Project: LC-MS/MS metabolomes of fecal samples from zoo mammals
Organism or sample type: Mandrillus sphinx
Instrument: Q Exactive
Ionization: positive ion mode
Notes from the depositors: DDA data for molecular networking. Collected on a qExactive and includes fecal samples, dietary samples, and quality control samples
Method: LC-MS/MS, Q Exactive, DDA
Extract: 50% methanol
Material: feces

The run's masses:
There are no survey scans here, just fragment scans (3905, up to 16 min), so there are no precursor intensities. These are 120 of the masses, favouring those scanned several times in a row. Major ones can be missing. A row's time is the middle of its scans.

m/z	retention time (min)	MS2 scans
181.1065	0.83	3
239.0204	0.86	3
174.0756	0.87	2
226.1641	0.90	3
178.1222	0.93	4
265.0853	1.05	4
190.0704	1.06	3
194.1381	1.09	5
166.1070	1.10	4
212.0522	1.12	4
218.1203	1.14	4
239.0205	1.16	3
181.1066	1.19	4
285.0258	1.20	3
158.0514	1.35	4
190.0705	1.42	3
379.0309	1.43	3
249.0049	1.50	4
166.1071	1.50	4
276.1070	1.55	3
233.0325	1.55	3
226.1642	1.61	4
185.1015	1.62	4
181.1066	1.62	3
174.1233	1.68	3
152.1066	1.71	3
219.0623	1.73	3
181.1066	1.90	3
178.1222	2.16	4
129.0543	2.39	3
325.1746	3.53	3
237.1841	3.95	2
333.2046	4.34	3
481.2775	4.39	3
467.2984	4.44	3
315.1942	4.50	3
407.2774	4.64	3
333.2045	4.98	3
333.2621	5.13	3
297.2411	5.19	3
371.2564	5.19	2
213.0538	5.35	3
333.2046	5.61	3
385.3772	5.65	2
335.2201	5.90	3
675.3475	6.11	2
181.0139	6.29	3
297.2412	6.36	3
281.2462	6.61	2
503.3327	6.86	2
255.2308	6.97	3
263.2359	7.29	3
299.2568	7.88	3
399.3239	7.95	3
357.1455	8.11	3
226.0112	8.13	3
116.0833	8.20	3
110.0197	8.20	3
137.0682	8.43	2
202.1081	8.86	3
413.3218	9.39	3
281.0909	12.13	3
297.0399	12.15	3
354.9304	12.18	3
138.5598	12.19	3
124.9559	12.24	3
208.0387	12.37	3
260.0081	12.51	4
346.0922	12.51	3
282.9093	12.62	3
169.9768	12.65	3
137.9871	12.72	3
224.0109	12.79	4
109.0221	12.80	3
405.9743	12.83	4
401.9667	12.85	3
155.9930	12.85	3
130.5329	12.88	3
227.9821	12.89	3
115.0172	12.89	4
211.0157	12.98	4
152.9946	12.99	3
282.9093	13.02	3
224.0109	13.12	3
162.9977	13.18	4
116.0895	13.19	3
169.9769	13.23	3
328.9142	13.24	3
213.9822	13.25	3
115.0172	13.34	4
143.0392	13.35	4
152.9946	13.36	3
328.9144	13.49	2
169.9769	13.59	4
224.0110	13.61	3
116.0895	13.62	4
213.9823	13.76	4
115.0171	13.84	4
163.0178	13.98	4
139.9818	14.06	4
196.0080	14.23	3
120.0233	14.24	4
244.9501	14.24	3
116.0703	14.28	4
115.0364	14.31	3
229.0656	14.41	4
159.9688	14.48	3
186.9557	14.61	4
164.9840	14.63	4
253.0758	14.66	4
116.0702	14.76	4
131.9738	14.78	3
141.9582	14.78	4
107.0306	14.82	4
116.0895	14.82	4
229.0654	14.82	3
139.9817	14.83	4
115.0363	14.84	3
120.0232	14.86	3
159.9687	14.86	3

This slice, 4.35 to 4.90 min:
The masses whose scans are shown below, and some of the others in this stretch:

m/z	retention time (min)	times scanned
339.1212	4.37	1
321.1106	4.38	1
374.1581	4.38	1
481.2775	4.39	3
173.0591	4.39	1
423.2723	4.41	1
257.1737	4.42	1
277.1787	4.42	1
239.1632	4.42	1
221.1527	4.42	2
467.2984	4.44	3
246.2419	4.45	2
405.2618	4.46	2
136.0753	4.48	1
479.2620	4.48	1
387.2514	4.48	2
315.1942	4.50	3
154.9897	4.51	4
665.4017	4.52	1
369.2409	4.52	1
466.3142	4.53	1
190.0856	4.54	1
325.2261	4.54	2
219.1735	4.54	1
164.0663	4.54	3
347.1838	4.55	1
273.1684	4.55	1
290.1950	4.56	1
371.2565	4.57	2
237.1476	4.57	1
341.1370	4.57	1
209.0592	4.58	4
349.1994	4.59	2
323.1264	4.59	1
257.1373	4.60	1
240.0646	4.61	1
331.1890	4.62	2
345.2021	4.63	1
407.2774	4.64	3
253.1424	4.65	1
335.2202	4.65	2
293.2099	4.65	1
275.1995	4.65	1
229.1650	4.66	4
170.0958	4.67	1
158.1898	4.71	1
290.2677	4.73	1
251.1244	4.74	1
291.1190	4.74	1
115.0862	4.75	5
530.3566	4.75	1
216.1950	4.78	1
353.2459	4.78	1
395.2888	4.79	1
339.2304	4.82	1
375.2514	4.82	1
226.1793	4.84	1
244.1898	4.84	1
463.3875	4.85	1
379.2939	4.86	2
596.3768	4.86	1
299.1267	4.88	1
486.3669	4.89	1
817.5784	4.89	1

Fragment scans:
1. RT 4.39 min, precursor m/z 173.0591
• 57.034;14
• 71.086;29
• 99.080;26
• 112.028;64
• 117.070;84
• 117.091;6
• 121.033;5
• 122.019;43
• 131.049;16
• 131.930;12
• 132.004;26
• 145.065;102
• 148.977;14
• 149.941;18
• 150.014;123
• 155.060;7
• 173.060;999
Ion formula probably C11H9O2+. The call may need more than this one scan.

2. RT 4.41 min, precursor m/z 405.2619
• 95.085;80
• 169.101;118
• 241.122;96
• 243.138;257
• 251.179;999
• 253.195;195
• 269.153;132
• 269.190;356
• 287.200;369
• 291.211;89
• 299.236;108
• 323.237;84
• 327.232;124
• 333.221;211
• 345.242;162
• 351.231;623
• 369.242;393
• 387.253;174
Ion formula C24H37O5+; adduct and structure open. Likely class: Steroids and steroid derivatives.
Peak assignments: 95.085: C7H11+; 169.101: C13H13+; 243.138: C16H19O2+; 253.195: C19H25+; 269.190: C19H25O+; 287.200: C19H27O2+; 291.211: C22H27+; 299.236: C21H31O+; 323.237: C23H31O+; 327.232: C22H31O2+; 333.221: C24H29O+; 345.242: C22H33O3+; 351.231: C24H31O2+; 369.242: C24H33O3+; 387.253: C24H35O4+

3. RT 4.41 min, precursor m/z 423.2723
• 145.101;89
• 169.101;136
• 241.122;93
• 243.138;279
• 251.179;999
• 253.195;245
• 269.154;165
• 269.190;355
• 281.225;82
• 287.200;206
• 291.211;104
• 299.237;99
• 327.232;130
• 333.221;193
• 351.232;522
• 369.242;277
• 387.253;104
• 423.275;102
Ion C24H39O6+, likely [M+H]+ of C24H38O6; structure open. Much of the strong signal is not assigned to this ion.

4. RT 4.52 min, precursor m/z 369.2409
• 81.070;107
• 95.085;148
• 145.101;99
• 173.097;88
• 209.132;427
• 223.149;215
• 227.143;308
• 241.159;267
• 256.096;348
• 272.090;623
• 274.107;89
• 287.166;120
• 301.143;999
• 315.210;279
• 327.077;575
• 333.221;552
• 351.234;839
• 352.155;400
Ion formula C24H33O3+; adduct and structure open.

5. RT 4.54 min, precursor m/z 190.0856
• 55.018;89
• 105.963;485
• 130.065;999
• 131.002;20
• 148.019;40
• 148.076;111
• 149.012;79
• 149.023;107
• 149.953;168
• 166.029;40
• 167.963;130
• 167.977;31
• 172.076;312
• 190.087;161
Tentatively Indole-3-propionic acid, O=C(O)CCc1c[nH]c2ccccc12 or a related isomer (C11H11NO2, [M+H]+). Likely class: Indoles and derivatives.
Peak assignments: 55.018: C3H3O+; 130.065: C9H8N+; 148.076: C9H10NO+; 172.076: C11H10NO+; 190.087: C11H12NO2+ precursor
Possible structures for C11H11NO2 [M+H]+ (probability): Indole-3-propionic acid, O=C(O)CCc1c[nH]c2ccccc12 0.34; other 0.66

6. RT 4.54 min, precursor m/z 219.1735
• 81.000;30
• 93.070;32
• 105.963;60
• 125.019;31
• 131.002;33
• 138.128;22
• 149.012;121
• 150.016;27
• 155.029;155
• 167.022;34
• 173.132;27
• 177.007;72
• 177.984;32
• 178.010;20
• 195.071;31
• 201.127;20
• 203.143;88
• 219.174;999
Ion formula C15H23O+; adduct and structure open. This ion alone may not settle the call.

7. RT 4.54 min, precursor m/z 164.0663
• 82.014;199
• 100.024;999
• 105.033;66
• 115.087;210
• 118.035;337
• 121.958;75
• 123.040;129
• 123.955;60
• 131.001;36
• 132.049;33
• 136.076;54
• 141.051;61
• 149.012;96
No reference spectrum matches. Formula: undetermined.

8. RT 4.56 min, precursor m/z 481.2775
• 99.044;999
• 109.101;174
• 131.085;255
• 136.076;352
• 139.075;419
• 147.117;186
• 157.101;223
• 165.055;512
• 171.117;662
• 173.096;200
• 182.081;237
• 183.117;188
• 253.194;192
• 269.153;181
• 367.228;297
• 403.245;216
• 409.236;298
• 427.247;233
Ion C26H41O8+, likely [M+H]+ of C26H40O8; structure open.
Peak assignments: 99.044: C5H7O2+; 109.101: C8H13+; 131.085: C10H11+; 139.075: C8H11O2+; 147.117: C11H15+; 157.101: C12H13+; 165.055: C9H9O3+; 171.117: C13H15+; 173.096: C12H13O+; 183.117: C14H15+; 253.194: C19H25+; 409.236: C26H33O4+; 427.247: C26H35O5+

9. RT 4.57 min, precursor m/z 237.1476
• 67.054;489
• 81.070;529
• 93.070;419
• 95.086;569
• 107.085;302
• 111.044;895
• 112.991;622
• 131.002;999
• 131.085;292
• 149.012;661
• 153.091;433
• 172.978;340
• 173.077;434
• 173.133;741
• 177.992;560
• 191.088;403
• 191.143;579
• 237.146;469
Ion formula C14H21O3+; adduct and structure open.
Peak assignments: 67.054: C5H7+; 81.070: C6H9+; 93.070: C7H9+; 95.086: C7H11+; 107.085: C8H11+; 111.044: C6H7O2+; 131.085: C10H11+; 153.091: C9H13O2+; 173.133: C13H17+; 191.143: C13H19O+; 237.146: C14H21O3+ precursor

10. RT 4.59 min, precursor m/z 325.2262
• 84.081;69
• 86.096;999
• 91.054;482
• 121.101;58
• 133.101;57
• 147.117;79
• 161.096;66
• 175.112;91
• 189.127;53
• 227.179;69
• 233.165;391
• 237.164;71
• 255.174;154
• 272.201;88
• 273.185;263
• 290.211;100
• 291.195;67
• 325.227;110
Likely Denatonium, CC[N+](CC)(CC(=O)Nc1c(C)cccc1C)Cc1ccccc1 (C21H29N2O, [M]+).
Peak assignments: 84.081: C5H10N+; 86.096: C5H12N+; 91.054: C7H7+ benzyl/tropylium; 121.101: C9H13+; 133.101: C10H13+; 147.117: C11H15+; 161.096: C11H13O+; 175.112: C12H15O+; 189.127: C13H17O+; 227.179: C17H23+; 233.165: C14H21N2O+; 237.164: C18H21+; 255.174: C18H23O+; 272.201: C18H26NO+; 325.227: C21H29N2O+ precursor
Possible structures for C21H29N2O [M]+ (probability): Denatonium, CC[N+](CC)(CC(=O)Nc1c(C)cccc1C)Cc1ccccc1 0.83; other 0.17

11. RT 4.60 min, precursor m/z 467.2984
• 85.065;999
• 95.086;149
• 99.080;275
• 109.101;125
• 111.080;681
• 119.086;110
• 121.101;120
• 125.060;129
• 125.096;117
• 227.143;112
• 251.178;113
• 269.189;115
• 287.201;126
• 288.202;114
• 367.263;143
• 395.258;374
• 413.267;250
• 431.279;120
Ion C26H43O7+, likely [M+H]+ of C26H42O7; structure open.
Peak assignments: 85.065: C5H9O+; 95.086: C7H11+; 99.080: C6H11O+; 109.101: C8H13+; 111.080: C7H11O+; 119.086: C9H11+; 121.101: C9H13+; 125.060: C7H9O2+; 125.096: C8H13O+; 227.143: C16H19O+; 251.178: C19H23+; 287.201: C19H27O2+; 367.263: C25H35O2+; 395.258: C26H35O3+; 431.279: C26H39O5+

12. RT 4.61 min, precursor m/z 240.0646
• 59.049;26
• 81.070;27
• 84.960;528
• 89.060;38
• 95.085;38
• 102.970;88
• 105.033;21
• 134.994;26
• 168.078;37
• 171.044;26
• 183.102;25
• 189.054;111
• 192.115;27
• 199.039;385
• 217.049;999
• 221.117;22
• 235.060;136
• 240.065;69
Probably not a sample metabolite as such: calcium adduct ion, CaC8H14N3O3+.

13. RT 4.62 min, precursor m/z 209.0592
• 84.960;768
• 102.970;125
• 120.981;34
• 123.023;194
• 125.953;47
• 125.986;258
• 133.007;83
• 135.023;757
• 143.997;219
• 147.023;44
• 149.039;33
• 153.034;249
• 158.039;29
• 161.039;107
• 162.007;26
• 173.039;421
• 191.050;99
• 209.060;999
Probably not a sample metabolite as such: calcium adduct ion, CaC8H13N2O2+. This scan alone may not settle the call.

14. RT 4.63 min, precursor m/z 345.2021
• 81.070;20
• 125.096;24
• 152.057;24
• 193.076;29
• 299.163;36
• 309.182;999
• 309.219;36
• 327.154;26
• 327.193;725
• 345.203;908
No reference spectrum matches. Tentative formulas, best first: C19H30NaO4+ 0.20; C16H34KO5+ 0.09. Losses from the precursor: H2O to 327.193, 2 H2O to 309.182.

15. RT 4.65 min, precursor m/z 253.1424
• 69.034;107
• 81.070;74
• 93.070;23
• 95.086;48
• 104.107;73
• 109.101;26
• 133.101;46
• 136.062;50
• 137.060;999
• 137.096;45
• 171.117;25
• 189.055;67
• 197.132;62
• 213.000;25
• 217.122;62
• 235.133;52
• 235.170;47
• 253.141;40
Ion C14H21O4+, likely [M+H]+ of C14H20O4; structure open. This scan alone may not settle the call.
Peak assignments: 69.034: C4H5O+; 81.070: C6H9+; 95.086: C7H11+; 133.101: C10H13+; 137.060: C8H9O2+; 137.096: C9H13O+; 217.122: C14H17O2+; 235.133: C14H19O3+; 253.141: C14H21O4+ precursor

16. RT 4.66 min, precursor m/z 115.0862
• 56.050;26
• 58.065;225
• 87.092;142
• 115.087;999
Tentatively 1,3-Dimethyl-2-imidazolidinone, CN1CCN(C)C1=O (C5H10N2O, [M+H]+).
Peak assignments: 56.050: C3H6N+; 58.065: C3H8N+; 87.092: C4H11N2+; 115.087: C5H11N2O+ precursor
Possible structures for C5H10N2O [M+H]+ (probability): 1,3-Dimethyl-2-imidazolidinone, CN1CCN(C)C1=O 0.68; 1-methylpiperazin-2-one, CN1CCNCC1=O 0.07; other 0.25

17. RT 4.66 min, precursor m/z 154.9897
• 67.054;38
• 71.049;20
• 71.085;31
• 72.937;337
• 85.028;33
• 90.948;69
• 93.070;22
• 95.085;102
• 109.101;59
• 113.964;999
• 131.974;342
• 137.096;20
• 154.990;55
Reads as inorganic or metal-containing ion.

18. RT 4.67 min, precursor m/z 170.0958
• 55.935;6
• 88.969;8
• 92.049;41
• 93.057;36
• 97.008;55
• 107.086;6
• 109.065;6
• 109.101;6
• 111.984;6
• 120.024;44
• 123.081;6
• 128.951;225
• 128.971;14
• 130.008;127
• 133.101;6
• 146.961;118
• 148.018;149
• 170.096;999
Ion formula probably C12H12N+.

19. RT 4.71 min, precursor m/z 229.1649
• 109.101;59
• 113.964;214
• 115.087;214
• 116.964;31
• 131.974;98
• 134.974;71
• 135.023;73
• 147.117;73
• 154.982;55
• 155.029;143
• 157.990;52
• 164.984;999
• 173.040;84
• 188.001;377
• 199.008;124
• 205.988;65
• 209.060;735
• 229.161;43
Ion formula C10H21N4O2+; adduct and structure open. This scan alone may not settle the call. Much of the strong signal is not assigned to this ion.

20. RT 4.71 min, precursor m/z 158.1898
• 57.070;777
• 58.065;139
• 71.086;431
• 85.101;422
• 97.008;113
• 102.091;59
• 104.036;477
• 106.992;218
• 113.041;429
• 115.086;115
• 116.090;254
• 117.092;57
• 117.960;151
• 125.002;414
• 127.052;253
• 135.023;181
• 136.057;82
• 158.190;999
Ion formula C10H24N+; adduct and structure open.

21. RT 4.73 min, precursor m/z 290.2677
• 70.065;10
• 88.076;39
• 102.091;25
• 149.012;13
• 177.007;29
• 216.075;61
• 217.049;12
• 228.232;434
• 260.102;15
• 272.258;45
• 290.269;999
Likely 2-[decyl-[2-(2-hydroxyethoxy)ethyl]amino]ethanol, CCCCCCCCCCN(CCO)CCOCCO or a close isomer (C16H35NO3, [M+H]+). Likely class: Organonitrogen compounds.
Peak assignments: 88.076: C4H10NO+; 102.091: C5H12NO+; 228.232: C14H30NO+; 272.258: C16H34NO2+; 290.269: C16H36NO3+ precursor

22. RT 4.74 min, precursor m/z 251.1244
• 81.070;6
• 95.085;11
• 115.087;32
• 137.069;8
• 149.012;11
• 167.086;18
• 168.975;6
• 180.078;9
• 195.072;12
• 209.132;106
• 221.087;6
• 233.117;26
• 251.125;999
Ion formula C12H20NaO4+; adduct and structure open. This scan alone may not settle the call.

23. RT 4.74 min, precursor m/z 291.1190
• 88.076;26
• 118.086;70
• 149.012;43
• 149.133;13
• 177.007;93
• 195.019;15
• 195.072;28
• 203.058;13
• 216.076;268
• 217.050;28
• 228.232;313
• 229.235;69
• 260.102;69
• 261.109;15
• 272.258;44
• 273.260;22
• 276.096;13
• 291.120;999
Ion formula probably C14H20NaO5+.

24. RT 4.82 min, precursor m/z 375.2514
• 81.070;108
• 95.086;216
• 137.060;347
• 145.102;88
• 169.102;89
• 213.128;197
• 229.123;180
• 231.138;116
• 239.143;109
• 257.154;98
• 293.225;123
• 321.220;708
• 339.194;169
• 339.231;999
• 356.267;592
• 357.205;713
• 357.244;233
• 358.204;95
Ion formula C23H35O4+; adduct and structure open.

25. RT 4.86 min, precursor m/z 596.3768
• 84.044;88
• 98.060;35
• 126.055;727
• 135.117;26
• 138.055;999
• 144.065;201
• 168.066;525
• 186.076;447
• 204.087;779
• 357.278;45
Tentatively CC(=O)NC1C(OC2CC3C4CCC(C(C)CCC(=O)O)C4(C)CCC3C3(C)CCC(O)CC23)OC(CO)C(O)C1O or a related isomer (C32H53NO9, [M+H]+). Likely class: Steroids and steroid derivatives.
Peak assignments: 84.044: C4H6NO+; 126.055: C6H8NO2+; 138.055: C7H8NO2+; 144.065: C6H10NO3+; 168.066: C8H10NO3+; 186.076: C8H12NO4+; 204.087: C8H14NO5+; 357.278: C24H37O2+
Possible structures for C32H53NO9 [M+H]+ (probability): CC(=O)NC1C(OC2CC3C4CCC(C(C)CCC(=O)O)C4(C)CCC3C3(C)CCC(O)CC23)OC(CO)C(O)C1O 0.06; CC(=O)NC1C(OC2CCC3(C)C(C2)CC(O)C2C3CCC3(C)C(C(C)CCC(=O)O)CCC23)OC(CO)C(O)C1O 0.06; CC(=O)NC1C(OC2CC3CC(O)CCC3(C)C3CCC4(C)C(C(C)CCC(=O)O)CCC4C23)OC(CO)C(O)C1O 0.05; CC(=O)NC1C(OC2CCC3(C)C(CCC4C3CC(O)C3(C)C(C(C)CCC(=O)O)CCC43)C2)OC(CO)C(O)C1O 0.05; CC(=O)NC1C(OC2CCC3(C)C(C2)C(O)CC2C4CCC(C(C)CCC(=O)O)C4(C)CCC23)OC(CO)C(O)C1O 0.04; other 0.74

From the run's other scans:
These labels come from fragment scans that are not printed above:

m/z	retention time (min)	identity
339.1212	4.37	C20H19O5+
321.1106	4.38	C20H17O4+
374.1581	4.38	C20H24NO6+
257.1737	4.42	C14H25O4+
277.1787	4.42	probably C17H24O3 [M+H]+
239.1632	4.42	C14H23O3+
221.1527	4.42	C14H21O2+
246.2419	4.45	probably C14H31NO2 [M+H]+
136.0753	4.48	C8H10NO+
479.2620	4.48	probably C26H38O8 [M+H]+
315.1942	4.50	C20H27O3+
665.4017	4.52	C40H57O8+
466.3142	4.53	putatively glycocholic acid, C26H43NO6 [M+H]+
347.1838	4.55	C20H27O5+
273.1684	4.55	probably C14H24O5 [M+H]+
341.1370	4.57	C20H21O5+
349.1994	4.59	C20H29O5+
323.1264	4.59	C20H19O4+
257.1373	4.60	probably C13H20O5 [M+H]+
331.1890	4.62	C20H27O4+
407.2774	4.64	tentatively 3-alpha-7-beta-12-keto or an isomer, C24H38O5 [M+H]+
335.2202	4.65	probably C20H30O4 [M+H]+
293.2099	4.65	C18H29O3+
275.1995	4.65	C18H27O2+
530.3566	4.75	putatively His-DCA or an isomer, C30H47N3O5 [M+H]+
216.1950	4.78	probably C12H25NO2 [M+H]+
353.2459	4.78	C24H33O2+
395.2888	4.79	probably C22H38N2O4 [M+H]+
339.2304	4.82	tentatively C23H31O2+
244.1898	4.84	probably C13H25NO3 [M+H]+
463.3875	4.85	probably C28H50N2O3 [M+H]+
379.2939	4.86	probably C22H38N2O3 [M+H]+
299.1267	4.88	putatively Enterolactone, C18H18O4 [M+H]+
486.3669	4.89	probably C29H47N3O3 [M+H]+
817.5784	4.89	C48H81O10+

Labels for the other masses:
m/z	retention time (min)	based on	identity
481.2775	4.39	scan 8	probably C26H40O8 [M+H]+
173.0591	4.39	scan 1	tentatively C11H9O2+
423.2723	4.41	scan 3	probably C24H38O6 [M+H]+ (the spectrum may be mixed)
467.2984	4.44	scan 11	probably C26H42O7 [M+H]+
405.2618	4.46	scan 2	C24H37O5+
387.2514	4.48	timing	probably [M+H-2H2O]+ of the molecule that gives 423.2723 (C24H38O6)
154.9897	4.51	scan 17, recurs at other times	probably an inorganic or metal-containing ion (perhaps background, or a peak's tail)
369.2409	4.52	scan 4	probably C24H33O3+
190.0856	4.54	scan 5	tentatively Indole-3-propionic acid or an isomer, C11H11NO2 [M+H]+
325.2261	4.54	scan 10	likely Denatonium, C21H29N2O [M]+, usually a lab contaminant
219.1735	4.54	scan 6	probably C15H23O+
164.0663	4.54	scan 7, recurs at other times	no label (perhaps background, or a peak's tail)
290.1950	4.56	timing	probably [M+NH4]+ of the molecule that gives 273.1684 (C14H24O5)
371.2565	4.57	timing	probably [M+H-2H2O]+ of the molecule that gives 407.2774 (tentatively 3-alpha-7-beta-12-keto or an isomer)
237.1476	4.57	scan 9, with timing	probably [M+H-2H2O]+ of the molecule that gives 273.1684 (C14H24O5)
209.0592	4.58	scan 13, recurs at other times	probably a calcium adduct ion (perhaps background, or a peak's tail)
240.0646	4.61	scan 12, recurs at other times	probably a calcium adduct ion (perhaps background, or a peak's tail)
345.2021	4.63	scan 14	no label
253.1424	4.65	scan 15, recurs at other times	probably C14H20O4 [M+H]+ (perhaps background, or a peak's tail)
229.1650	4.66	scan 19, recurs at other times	probably C10H21N4O2+ (the spectrum may be mixed) (perhaps background, or a peak's tail)
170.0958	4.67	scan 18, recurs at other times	tentatively C12H12N+ (perhaps background, or a peak's tail)
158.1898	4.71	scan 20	probably C10H24N+
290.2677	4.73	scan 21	likely 2-[decyl-[2-(2-hydroxyethoxy)ethyl]amino]ethanol or an isomer, C16H35NO3 [M+H]+, usually a lab contaminant
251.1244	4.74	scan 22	probably C12H20NaO4+
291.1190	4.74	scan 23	tentatively C14H20NaO5+
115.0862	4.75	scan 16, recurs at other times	tentatively 1,3-Dimethyl-2-imidazolidinone, C5H10N2O [M+H]+ (perhaps background, or a peak's tail)
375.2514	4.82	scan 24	probably C23H35O4+
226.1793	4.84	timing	probably [M+H-H2O]+ of the molecule that gives 244.1898 (C13H25NO3)
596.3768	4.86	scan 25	tentatively CC(=O)NC1C(OC2CC3C4CCC(C(C)CCC(=O)O)C4(C)CCC3C3(C)CCC(O)CC23)OC(CO)C(O)C1O or an isomer, C32H53NO9 [M+H]+

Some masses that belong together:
- At 4.41 min, 2 masses probably come from one molecule, C24H38O6: 423.2723 [M+H]+ and 387.2514 [M+H-2H2O]+.
- At 4.55 min, 3 masses probably come from one molecule, C14H24O5: 273.1684 [M+H]+, 290.1950 [M+NH4]+ and 237.1476 [M+H-2H2O]+.
- At 4.64 min, 2 masses probably come from one molecule, tentatively 3-alpha-7-beta-12-keto or an isomer (C24H38O5): 407.2774 [M+H]+ and 371.2565 [M+H-2H2O]+.
- At 4.84 min, 2 masses probably come from one molecule, C13H25NO3: 244.1898 [M+H]+ and 226.1793 [M+H-H2O]+.